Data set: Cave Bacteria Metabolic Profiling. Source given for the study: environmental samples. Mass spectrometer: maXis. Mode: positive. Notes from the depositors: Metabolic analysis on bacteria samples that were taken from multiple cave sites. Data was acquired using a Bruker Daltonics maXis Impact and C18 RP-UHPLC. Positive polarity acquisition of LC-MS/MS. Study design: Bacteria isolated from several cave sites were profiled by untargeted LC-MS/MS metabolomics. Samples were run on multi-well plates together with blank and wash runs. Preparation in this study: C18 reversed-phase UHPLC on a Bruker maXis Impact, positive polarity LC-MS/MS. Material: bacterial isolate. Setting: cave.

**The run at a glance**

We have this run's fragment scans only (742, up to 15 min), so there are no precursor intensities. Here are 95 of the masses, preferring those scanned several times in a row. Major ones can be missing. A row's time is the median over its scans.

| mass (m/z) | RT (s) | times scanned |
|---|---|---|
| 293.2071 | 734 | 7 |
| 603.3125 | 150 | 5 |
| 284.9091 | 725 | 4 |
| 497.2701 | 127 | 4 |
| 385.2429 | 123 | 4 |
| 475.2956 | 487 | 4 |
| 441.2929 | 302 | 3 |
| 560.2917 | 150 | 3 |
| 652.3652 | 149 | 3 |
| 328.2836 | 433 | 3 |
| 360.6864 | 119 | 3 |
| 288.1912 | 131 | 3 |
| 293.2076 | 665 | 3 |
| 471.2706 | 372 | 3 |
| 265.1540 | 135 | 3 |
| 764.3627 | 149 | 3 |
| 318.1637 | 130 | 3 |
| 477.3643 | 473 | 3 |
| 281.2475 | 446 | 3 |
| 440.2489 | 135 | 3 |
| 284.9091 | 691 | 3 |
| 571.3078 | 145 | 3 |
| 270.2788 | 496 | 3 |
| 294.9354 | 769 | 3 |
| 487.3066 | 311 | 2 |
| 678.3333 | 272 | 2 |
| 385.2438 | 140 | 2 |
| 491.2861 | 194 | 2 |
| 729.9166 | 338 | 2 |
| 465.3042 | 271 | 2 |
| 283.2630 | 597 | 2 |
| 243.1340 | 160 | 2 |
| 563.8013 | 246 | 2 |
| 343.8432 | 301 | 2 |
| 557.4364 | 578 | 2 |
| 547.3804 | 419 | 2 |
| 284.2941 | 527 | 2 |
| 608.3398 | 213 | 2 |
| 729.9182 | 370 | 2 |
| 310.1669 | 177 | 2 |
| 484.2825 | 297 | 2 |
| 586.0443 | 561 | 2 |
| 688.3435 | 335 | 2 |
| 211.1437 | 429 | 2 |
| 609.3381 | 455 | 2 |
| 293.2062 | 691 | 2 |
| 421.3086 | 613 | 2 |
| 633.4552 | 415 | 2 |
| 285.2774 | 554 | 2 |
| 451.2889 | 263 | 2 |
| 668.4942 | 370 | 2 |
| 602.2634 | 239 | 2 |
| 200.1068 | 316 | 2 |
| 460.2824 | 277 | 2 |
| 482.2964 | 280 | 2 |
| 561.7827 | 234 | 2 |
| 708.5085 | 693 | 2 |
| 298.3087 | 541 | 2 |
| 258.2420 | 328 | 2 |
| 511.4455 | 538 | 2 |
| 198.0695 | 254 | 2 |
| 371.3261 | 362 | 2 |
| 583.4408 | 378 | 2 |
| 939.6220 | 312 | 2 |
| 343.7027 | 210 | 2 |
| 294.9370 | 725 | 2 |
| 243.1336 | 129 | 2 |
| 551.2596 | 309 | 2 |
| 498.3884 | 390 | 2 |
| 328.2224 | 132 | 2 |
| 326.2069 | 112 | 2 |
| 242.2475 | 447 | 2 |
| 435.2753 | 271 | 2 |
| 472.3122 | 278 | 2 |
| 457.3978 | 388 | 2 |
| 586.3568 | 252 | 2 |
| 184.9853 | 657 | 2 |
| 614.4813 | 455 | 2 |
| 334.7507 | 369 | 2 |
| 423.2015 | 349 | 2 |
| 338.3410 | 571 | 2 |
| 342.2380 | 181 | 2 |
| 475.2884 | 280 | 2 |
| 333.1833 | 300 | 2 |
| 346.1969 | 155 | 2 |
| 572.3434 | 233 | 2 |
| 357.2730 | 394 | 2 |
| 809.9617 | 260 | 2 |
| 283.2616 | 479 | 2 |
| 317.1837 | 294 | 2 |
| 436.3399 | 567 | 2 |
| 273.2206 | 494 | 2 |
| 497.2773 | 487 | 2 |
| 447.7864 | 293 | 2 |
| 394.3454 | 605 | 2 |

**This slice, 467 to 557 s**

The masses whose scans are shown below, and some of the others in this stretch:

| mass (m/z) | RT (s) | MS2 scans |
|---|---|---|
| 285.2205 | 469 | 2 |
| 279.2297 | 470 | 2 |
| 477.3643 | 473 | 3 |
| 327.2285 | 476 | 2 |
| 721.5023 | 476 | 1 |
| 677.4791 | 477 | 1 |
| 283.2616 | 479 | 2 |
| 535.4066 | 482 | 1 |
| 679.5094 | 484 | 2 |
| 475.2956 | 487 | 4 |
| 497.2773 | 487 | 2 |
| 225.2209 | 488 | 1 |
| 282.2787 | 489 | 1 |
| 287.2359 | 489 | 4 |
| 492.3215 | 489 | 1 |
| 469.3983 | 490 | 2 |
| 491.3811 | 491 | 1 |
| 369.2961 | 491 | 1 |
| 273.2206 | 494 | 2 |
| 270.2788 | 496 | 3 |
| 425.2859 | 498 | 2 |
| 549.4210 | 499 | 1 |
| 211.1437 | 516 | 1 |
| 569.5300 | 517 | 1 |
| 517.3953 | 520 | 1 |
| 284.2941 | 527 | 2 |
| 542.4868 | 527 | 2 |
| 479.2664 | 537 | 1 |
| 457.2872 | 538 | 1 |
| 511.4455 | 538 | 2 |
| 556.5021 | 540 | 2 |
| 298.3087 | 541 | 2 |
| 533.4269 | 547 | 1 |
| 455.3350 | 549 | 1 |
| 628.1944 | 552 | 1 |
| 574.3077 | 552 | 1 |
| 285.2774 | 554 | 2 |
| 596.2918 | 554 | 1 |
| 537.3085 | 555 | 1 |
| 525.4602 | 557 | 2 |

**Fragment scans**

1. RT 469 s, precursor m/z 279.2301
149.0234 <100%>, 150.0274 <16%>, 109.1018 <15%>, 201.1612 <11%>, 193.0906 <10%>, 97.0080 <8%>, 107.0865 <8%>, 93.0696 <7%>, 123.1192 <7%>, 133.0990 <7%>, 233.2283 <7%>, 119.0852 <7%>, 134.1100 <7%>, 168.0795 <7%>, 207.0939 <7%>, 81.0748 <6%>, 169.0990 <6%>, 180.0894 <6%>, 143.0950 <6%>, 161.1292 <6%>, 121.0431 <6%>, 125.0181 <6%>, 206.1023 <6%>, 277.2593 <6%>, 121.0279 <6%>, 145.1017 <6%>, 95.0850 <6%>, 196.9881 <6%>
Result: Composition C18H31O2+; not identified further. This scan alone may not settle the call. Much of the strong signal is not assigned to this ion.

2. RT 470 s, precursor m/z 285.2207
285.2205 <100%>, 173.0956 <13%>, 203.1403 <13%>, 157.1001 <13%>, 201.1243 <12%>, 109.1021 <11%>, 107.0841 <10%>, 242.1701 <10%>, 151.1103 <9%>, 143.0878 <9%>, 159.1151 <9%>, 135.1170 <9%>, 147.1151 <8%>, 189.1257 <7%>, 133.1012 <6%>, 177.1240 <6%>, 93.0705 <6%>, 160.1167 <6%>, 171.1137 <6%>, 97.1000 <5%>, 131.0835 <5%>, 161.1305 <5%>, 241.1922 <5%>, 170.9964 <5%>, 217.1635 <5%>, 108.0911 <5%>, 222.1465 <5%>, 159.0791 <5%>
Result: Tentative composition C20H29O+.

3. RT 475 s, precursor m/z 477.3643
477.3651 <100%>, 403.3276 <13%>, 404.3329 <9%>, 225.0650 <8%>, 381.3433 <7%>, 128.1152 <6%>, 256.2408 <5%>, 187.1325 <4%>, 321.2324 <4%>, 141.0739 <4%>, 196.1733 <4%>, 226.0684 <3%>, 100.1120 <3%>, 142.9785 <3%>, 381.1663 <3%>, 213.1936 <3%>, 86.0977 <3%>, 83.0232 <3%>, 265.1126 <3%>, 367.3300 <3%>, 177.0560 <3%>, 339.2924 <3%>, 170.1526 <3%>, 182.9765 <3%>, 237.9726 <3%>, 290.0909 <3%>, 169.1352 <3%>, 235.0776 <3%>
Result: Small ions: 100.1120 C6H14N+, 86.0977 C5H12N+, 83.0232 C3H3N2O+. Commonly read as 86.0977 (leucine or isoleucine immonium), though other structures fit.

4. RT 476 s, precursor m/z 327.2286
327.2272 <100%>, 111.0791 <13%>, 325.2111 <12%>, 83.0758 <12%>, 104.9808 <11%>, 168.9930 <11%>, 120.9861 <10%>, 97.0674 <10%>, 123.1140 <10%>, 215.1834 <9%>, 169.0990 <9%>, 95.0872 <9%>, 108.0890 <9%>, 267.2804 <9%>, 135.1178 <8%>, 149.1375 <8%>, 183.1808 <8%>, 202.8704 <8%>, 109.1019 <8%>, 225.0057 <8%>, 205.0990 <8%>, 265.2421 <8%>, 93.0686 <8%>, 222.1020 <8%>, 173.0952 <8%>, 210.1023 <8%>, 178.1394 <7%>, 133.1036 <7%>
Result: Composition C20H32NaO2+; not identified further. Another ion of the same compound would help confirm this.

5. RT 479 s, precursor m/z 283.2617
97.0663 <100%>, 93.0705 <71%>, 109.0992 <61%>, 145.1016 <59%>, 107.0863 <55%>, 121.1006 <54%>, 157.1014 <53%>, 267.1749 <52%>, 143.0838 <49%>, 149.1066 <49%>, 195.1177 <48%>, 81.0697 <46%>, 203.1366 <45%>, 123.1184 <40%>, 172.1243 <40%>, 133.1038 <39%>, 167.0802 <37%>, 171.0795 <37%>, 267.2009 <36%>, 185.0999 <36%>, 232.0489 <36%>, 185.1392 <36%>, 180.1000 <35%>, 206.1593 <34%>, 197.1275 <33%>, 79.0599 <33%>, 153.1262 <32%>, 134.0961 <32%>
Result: Tentative composition C18H35O2+. Much of the strong signal is not assigned to this ion.

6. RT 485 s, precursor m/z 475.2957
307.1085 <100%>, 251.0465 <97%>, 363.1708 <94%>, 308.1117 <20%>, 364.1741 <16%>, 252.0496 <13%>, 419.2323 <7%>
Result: [M+H]+ of C28H43O4P; best candidate, uncertain: bis(2,4-ditert-butylphenyl) hydrogen phosphate, CC(C)(C)c1ccc(OP(=O)(O)Oc2ccc(C(C)(C)C)cc2C(C)(C)C)c(C(C)(C)C)c1. Confidence 0.56. Class: Organic phosphoric acids and derivatives.
Fragment ions:
- 419.2323: C24H36O4P+ (loss of C4H8)
- 363.1708: C20H28O4P+ (loss of C8H16)
- 307.1085: C16H20O4P+ (loss of C12H24)
Candidates for C28H43O4P [M+H]+, with the chance of each:
- 0.56 bis(2,4-ditert-butylphenyl) hydrogen phosphate, CC(C)(C)c1ccc(OP(=O)(O)Oc2ccc(C(C)(C)C)cc2C(C)(C)C)c(C(C)(C)C)c1
- 0.44 not listed

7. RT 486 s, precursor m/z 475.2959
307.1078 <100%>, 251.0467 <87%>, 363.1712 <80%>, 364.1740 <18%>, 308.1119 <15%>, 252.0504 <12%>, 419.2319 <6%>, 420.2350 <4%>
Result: [M+H]+ of C28H43O4P; best candidate, uncertain: bis(2,4-ditert-butylphenyl) hydrogen phosphate, CC(C)(C)c1ccc(OP(=O)(O)Oc2ccc(C(C)(C)C)cc2C(C)(C)C)c(C(C)(C)C)c1. Confidence 0.57. Class: Organic phosphoric acids and derivatives.
Fragment ions:
- 419.2319: C24H36O4P+ (loss of C4H8)
- 363.1712: C20H28O4P+ (loss of C8H16)
- 307.1078: C16H20O4P+ (loss of C12H24)
Candidates for C28H43O4P [M+H]+, with the chance of each:
- 0.57 bis(2,4-ditert-butylphenyl) hydrogen phosphate, CC(C)(C)c1ccc(OP(=O)(O)Oc2ccc(C(C)(C)C)cc2C(C)(C)C)c(C(C)(C)C)c1
- 0.43 not listed

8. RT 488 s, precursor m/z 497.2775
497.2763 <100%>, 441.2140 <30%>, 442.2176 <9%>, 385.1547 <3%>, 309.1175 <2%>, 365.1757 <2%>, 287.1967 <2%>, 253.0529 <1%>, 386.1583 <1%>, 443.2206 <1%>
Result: Comes out with scan 6, and the two masses fit one molecule, C28H43O4P, as [M+H]+ there and [M+Na]+ here. [M+Na]+ of C28H43O4P; best candidate, uncertain: bis(2,4-ditert-butylphenyl) hydrogen phosphate, CC(C)(C)c1ccc(OP(=O)(O)Oc2ccc(C(C)(C)C)cc2C(C)(C)C)c(C(C)(C)C)c1. Confidence 0.54. Class: Organic phosphoric acids and derivatives. Another ion of the same compound would help confirm this.
Fragment ions:
- 497.2763: C28H43NaO4P+ (precursor)
- 441.2140: C24H35NaO4P+ (loss of C4H8)
- 385.1547: C20H27NaO4P+ (loss of C8H16)

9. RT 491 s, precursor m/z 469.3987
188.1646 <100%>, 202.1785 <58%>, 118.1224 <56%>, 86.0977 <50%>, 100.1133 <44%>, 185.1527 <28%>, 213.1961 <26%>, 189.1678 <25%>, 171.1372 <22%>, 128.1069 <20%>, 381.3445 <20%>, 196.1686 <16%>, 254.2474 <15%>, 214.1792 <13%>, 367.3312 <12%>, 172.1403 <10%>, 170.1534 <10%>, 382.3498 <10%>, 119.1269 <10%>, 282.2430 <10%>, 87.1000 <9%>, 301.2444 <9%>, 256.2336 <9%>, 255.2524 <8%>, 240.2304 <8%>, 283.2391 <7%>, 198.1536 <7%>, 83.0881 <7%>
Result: Candidate ion formulas, none certain: C27H53N2O4+ 0.58. If right, neutral C27H52N2O4, [M+H]+. Assuming C27H53N2O4+: assigned product ions: 381.3445 C23H45N2O2+, 367.3312 C22H43N2O2+, 283.2391 C16H31N2O2+, 282.2430 C17H32NO2+, 254.2474 C16H32NO+, 240.2304 C15H30NO+, 214.1792 C12H24NO2+, 213.1961 C12H25N2O+, 202.1785 C11H24NO2+, 196.1686 C12H22NO+, 188.1646 C10H22NO2+, 185.1527 C11H21O2+, 171.1372 C10H19O2+, 170.1534 C10H20NO+, 128.1069 C7H14NO+, 118.1224 C6H16NO+, 100.1133 C6H14N+, 86.0977 C5H12N+.

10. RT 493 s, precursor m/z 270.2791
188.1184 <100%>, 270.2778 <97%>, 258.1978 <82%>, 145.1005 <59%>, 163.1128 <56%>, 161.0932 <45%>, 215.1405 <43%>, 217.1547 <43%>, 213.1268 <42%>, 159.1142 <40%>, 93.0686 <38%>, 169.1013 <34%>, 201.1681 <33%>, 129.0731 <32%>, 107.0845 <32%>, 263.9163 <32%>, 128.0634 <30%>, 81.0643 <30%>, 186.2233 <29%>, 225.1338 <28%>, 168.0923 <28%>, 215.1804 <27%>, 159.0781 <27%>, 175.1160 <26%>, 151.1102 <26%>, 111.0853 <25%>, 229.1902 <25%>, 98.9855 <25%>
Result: Composition C17H36NO+; not identified further. This scan alone may not settle the call. Much of the strong signal is not assigned to this ion.

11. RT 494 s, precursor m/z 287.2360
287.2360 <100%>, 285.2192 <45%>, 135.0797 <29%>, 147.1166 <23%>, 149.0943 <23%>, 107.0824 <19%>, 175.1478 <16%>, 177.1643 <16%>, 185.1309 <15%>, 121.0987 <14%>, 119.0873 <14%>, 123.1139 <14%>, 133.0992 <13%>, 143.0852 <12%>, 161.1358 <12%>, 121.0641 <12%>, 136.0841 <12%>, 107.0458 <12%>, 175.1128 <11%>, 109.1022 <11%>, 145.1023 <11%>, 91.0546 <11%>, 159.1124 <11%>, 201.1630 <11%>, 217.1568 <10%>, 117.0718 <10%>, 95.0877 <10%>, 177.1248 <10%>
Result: Composition C20H31O+; not identified further. Confidence 1.00.
Fragment ions:
- 287.2360: C20H31O+ (precursor)
- 217.1568: C15H21O+ (loss of C5H10)
- 201.1630: C15H21+ (loss of C5H10O)
- 185.1309: C14H17+ (loss of C6H14O)
- 177.1643: C13H21+ (loss of C7H10O)
- 175.1478: C13H19+ (loss of C7H12O)
- 175.1128: C12H15O+ (loss of C8H16)
- 147.1166: C11H15+ (loss of C9H16O)
- 145.1023: C11H13+ (loss of C9H18O)
- 143.0852: C11H11+ (loss of C9H20O)
- 135.0797: C9H11O+ (loss of C11H20)
- 121.0641: C8H9O+ (loss of C12H22)
- 119.0873: C9H11+ (loss of C11H20O)
- 117.0718: C9H9+ (loss of C11H22O)
- 109.1022: C8H13+ (loss of C12H18O)
- 91.0546: C7H7+ (loss of C13H24O)

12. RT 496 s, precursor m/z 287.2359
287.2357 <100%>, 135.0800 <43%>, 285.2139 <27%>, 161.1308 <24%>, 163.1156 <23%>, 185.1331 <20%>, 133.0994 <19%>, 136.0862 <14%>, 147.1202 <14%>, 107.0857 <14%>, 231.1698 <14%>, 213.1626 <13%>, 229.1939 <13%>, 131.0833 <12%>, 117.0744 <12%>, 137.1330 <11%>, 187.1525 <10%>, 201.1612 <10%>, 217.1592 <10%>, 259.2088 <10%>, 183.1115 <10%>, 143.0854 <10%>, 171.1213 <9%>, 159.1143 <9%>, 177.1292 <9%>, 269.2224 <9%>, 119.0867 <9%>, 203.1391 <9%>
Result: Composition C20H31O+; not identified further.

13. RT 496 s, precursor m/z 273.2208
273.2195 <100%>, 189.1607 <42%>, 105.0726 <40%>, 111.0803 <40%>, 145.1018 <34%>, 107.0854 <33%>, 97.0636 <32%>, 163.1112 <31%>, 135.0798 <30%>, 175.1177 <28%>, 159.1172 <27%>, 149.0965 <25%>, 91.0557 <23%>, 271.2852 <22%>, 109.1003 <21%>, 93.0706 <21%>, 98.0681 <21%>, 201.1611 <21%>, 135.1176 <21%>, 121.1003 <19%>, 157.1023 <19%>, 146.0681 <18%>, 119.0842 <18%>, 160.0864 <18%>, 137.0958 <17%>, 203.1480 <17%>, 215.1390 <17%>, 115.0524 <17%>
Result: Tentative composition C19H29O+. Confidence 0.89.
Fragment ions:
- 273.2195: C19H29O+ (precursor)
- 163.1112: C11H15O+ (loss of C8H14)
- 159.1172: C12H15+ (loss of C7H14O)
- 157.1023: C12H13+ (loss of C7H16O)
- 149.0965: C10H13O+ (loss of C9H16)
- 145.1018: C11H13+ (loss of C8H16O)
- 137.0958: C9H13O+ (loss of C10H16)
- 135.1176: C10H15+ (loss of C9H14O)
- 135.0798: C9H11O+ (loss of C10H18)
- 121.1003: C9H13+ (loss of C10H16O)
- 119.0842: C9H11+ (loss of C10H18O)
- 115.0524: C9H7+ (loss of C10H22O)
- 111.0803: C7H11O+ (loss of C12H18)
- 109.1003: C8H13+ (loss of C11H16O)
- 107.0854: C8H11+ (loss of C11H18O)
- 97.0636: C6H9O+ (loss of C13H20)
- 93.0706: C7H9+ (loss of C12H20O)
- 91.0557: C7H7+ (loss of C12H22O)

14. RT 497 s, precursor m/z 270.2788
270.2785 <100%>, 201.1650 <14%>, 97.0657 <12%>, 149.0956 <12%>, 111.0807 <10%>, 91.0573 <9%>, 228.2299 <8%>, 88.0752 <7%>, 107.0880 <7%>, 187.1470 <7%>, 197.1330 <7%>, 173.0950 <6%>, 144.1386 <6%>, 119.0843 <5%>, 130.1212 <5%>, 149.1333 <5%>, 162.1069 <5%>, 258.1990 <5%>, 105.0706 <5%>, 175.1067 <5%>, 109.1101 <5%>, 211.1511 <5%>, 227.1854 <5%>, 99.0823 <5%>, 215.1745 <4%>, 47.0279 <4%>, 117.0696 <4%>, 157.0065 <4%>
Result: Composition C17H36NO+; not identified further. This scan alone may not settle the call.

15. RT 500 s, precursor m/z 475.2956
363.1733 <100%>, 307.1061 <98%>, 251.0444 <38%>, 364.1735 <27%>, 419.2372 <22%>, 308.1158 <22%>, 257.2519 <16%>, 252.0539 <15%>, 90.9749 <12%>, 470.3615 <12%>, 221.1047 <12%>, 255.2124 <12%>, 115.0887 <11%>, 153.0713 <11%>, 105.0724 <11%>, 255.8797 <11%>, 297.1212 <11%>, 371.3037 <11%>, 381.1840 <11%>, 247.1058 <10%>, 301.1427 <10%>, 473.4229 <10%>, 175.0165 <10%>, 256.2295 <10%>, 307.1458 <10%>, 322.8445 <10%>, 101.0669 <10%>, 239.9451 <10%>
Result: [M+H]+ of C28H43O4P; best candidate, uncertain: bis(2,4-ditert-butylphenyl) hydrogen phosphate, CC(C)(C)c1ccc(OP(=O)(O)Oc2ccc(C(C)(C)C)cc2C(C)(C)C)c(C(C)(C)C)c1. Confidence 0.51. Class: Organic phosphoric acids and derivatives. This scan alone may not settle the call.
Fragment ions:
- 419.2372: C24H36O4P+ (loss of C4H8)
- 363.1733: C20H28O4P+ (loss of C8H16)
- 307.1458: C17H24O3P+ (loss of C11H20O)
- 307.1061: C16H20O4P+ (loss of C12H24)
- 255.2124: C19H27+
- 251.0444: C12H12O4P+
- 153.0713: C12H9+
Candidates for C28H43O4P [M+H]+, with the chance of each:
- 0.51 bis(2,4-ditert-butylphenyl) hydrogen phosphate, CC(C)(C)c1ccc(OP(=O)(O)Oc2ccc(C(C)(C)C)cc2C(C)(C)C)c(C(C)(C)C)c1
- 0.49 not listed

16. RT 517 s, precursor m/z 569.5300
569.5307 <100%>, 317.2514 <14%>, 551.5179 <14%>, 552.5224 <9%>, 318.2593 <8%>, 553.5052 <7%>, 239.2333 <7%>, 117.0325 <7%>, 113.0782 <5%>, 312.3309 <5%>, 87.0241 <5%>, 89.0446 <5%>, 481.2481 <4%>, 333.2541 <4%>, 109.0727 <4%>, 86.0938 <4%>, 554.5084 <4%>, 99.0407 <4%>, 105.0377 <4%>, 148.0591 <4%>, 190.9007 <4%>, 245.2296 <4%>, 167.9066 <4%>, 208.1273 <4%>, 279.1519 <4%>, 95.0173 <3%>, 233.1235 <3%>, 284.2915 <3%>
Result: Candidate ion formulas, none certain: C39H69O2+ 0.88. If right, neutral C39H68O2, [M+H]+. Assuming C39H69O2+: fragment formulas: 551.5179 C39H67O+, 317.2514 C21H33O2+, 117.0325 C8H5O+. Precursor loses H2O to 551.5179.

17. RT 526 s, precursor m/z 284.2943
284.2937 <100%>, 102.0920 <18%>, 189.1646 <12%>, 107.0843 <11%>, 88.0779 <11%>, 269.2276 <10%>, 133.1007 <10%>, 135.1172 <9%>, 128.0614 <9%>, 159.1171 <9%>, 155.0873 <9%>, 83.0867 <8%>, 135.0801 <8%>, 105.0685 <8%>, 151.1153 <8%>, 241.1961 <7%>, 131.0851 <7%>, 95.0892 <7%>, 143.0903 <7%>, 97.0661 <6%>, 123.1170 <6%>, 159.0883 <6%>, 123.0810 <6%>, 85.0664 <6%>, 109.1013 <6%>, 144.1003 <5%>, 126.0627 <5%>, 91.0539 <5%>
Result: Tentative composition C18H38NO+. This scan alone may not settle the call.

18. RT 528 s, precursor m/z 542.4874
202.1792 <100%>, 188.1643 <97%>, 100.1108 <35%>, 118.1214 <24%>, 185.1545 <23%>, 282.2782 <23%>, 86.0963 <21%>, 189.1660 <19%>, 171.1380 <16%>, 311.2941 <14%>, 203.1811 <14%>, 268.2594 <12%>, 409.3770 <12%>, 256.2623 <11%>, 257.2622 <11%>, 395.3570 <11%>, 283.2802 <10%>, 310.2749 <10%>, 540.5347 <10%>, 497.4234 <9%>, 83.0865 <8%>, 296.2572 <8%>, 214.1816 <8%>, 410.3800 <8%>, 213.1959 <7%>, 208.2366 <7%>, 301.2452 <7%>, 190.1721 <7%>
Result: Candidate ion formulas, none certain: C36H64NO2+ 0.20. Small ions: 118.1214 C6H16NO+, 100.1108 C6H14N+, 86.0963 C5H12N+, 83.0865 C6H11+. Commonly read as 86.0963 (leucine or isoleucine immonium), though other structures fit.

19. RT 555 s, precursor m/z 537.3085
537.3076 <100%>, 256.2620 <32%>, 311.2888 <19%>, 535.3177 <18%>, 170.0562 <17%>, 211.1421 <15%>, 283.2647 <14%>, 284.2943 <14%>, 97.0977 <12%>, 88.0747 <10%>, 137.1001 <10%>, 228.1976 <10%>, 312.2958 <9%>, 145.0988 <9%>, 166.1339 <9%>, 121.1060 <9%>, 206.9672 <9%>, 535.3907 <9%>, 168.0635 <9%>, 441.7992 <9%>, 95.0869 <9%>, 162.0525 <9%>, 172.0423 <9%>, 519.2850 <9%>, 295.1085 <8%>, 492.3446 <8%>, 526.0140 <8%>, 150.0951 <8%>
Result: Small ions: 95.0869 C7H11+, 88.0747 C4H10NO+.

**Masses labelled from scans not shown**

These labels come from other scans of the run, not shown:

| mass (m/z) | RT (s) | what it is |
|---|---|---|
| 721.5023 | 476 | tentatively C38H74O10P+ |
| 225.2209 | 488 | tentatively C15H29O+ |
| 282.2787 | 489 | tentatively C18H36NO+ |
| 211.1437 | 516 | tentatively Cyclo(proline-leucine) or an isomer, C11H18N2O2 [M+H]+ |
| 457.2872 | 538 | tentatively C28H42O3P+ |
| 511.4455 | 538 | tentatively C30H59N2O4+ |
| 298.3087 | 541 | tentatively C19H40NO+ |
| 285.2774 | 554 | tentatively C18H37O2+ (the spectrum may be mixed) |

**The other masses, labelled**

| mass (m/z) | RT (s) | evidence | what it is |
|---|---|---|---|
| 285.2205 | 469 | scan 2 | tentatively C20H29O+ |
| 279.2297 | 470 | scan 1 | probably C18H31O2+ (the spectrum may be mixed) |
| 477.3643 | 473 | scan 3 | unlabelled |
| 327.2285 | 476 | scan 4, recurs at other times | probably C20H32NaO2+ (perhaps background, or a peak's tail) |
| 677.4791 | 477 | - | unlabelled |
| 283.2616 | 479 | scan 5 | tentatively C18H35O2+ (the spectrum may be mixed) |
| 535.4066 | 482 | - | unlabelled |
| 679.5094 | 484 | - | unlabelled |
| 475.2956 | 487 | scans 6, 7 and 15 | tentatively bis(2,4-ditert-butylphenyl) hydrogen phosphate, C28H43O4P [M+H]+, usually a lab contaminant |
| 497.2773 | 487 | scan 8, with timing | probably [M+Na]+ of the molecule that gives 475.2956 (C28H43O4P), usually a lab contaminant |
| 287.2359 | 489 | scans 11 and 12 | C20H31O+ |
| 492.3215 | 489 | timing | probably [M+NH4]+ of the molecule that gives 475.2956 (C28H43O4P), usually a lab contaminant |
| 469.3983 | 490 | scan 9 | unlabelled |
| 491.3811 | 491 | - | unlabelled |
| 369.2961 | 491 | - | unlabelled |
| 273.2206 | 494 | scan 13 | tentatively C19H29O+ |
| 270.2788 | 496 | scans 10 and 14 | probably C17H36NO+ (the spectrum may be mixed) |
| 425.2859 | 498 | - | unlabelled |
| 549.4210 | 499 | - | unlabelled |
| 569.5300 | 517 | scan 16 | unlabelled |
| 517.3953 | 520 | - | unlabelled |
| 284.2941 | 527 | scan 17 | tentatively C18H38NO+ |
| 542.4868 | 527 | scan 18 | unlabelled |
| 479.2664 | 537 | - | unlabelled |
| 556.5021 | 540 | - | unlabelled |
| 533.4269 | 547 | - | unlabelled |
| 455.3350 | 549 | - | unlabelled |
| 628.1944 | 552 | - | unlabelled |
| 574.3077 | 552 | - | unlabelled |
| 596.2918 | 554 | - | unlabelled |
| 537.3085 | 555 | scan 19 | unlabelled |
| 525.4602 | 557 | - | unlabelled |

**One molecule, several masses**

- At 487 s, 3 masses probably come from one molecule, tentatively bis(2,4-ditert-butylphenyl) hydrogen phosphate (C28H43O4P), usually a lab contaminant: 475.2956 [M+H]+, 497.2773 [M+Na]+ and 492.3215 [M+NH4]+.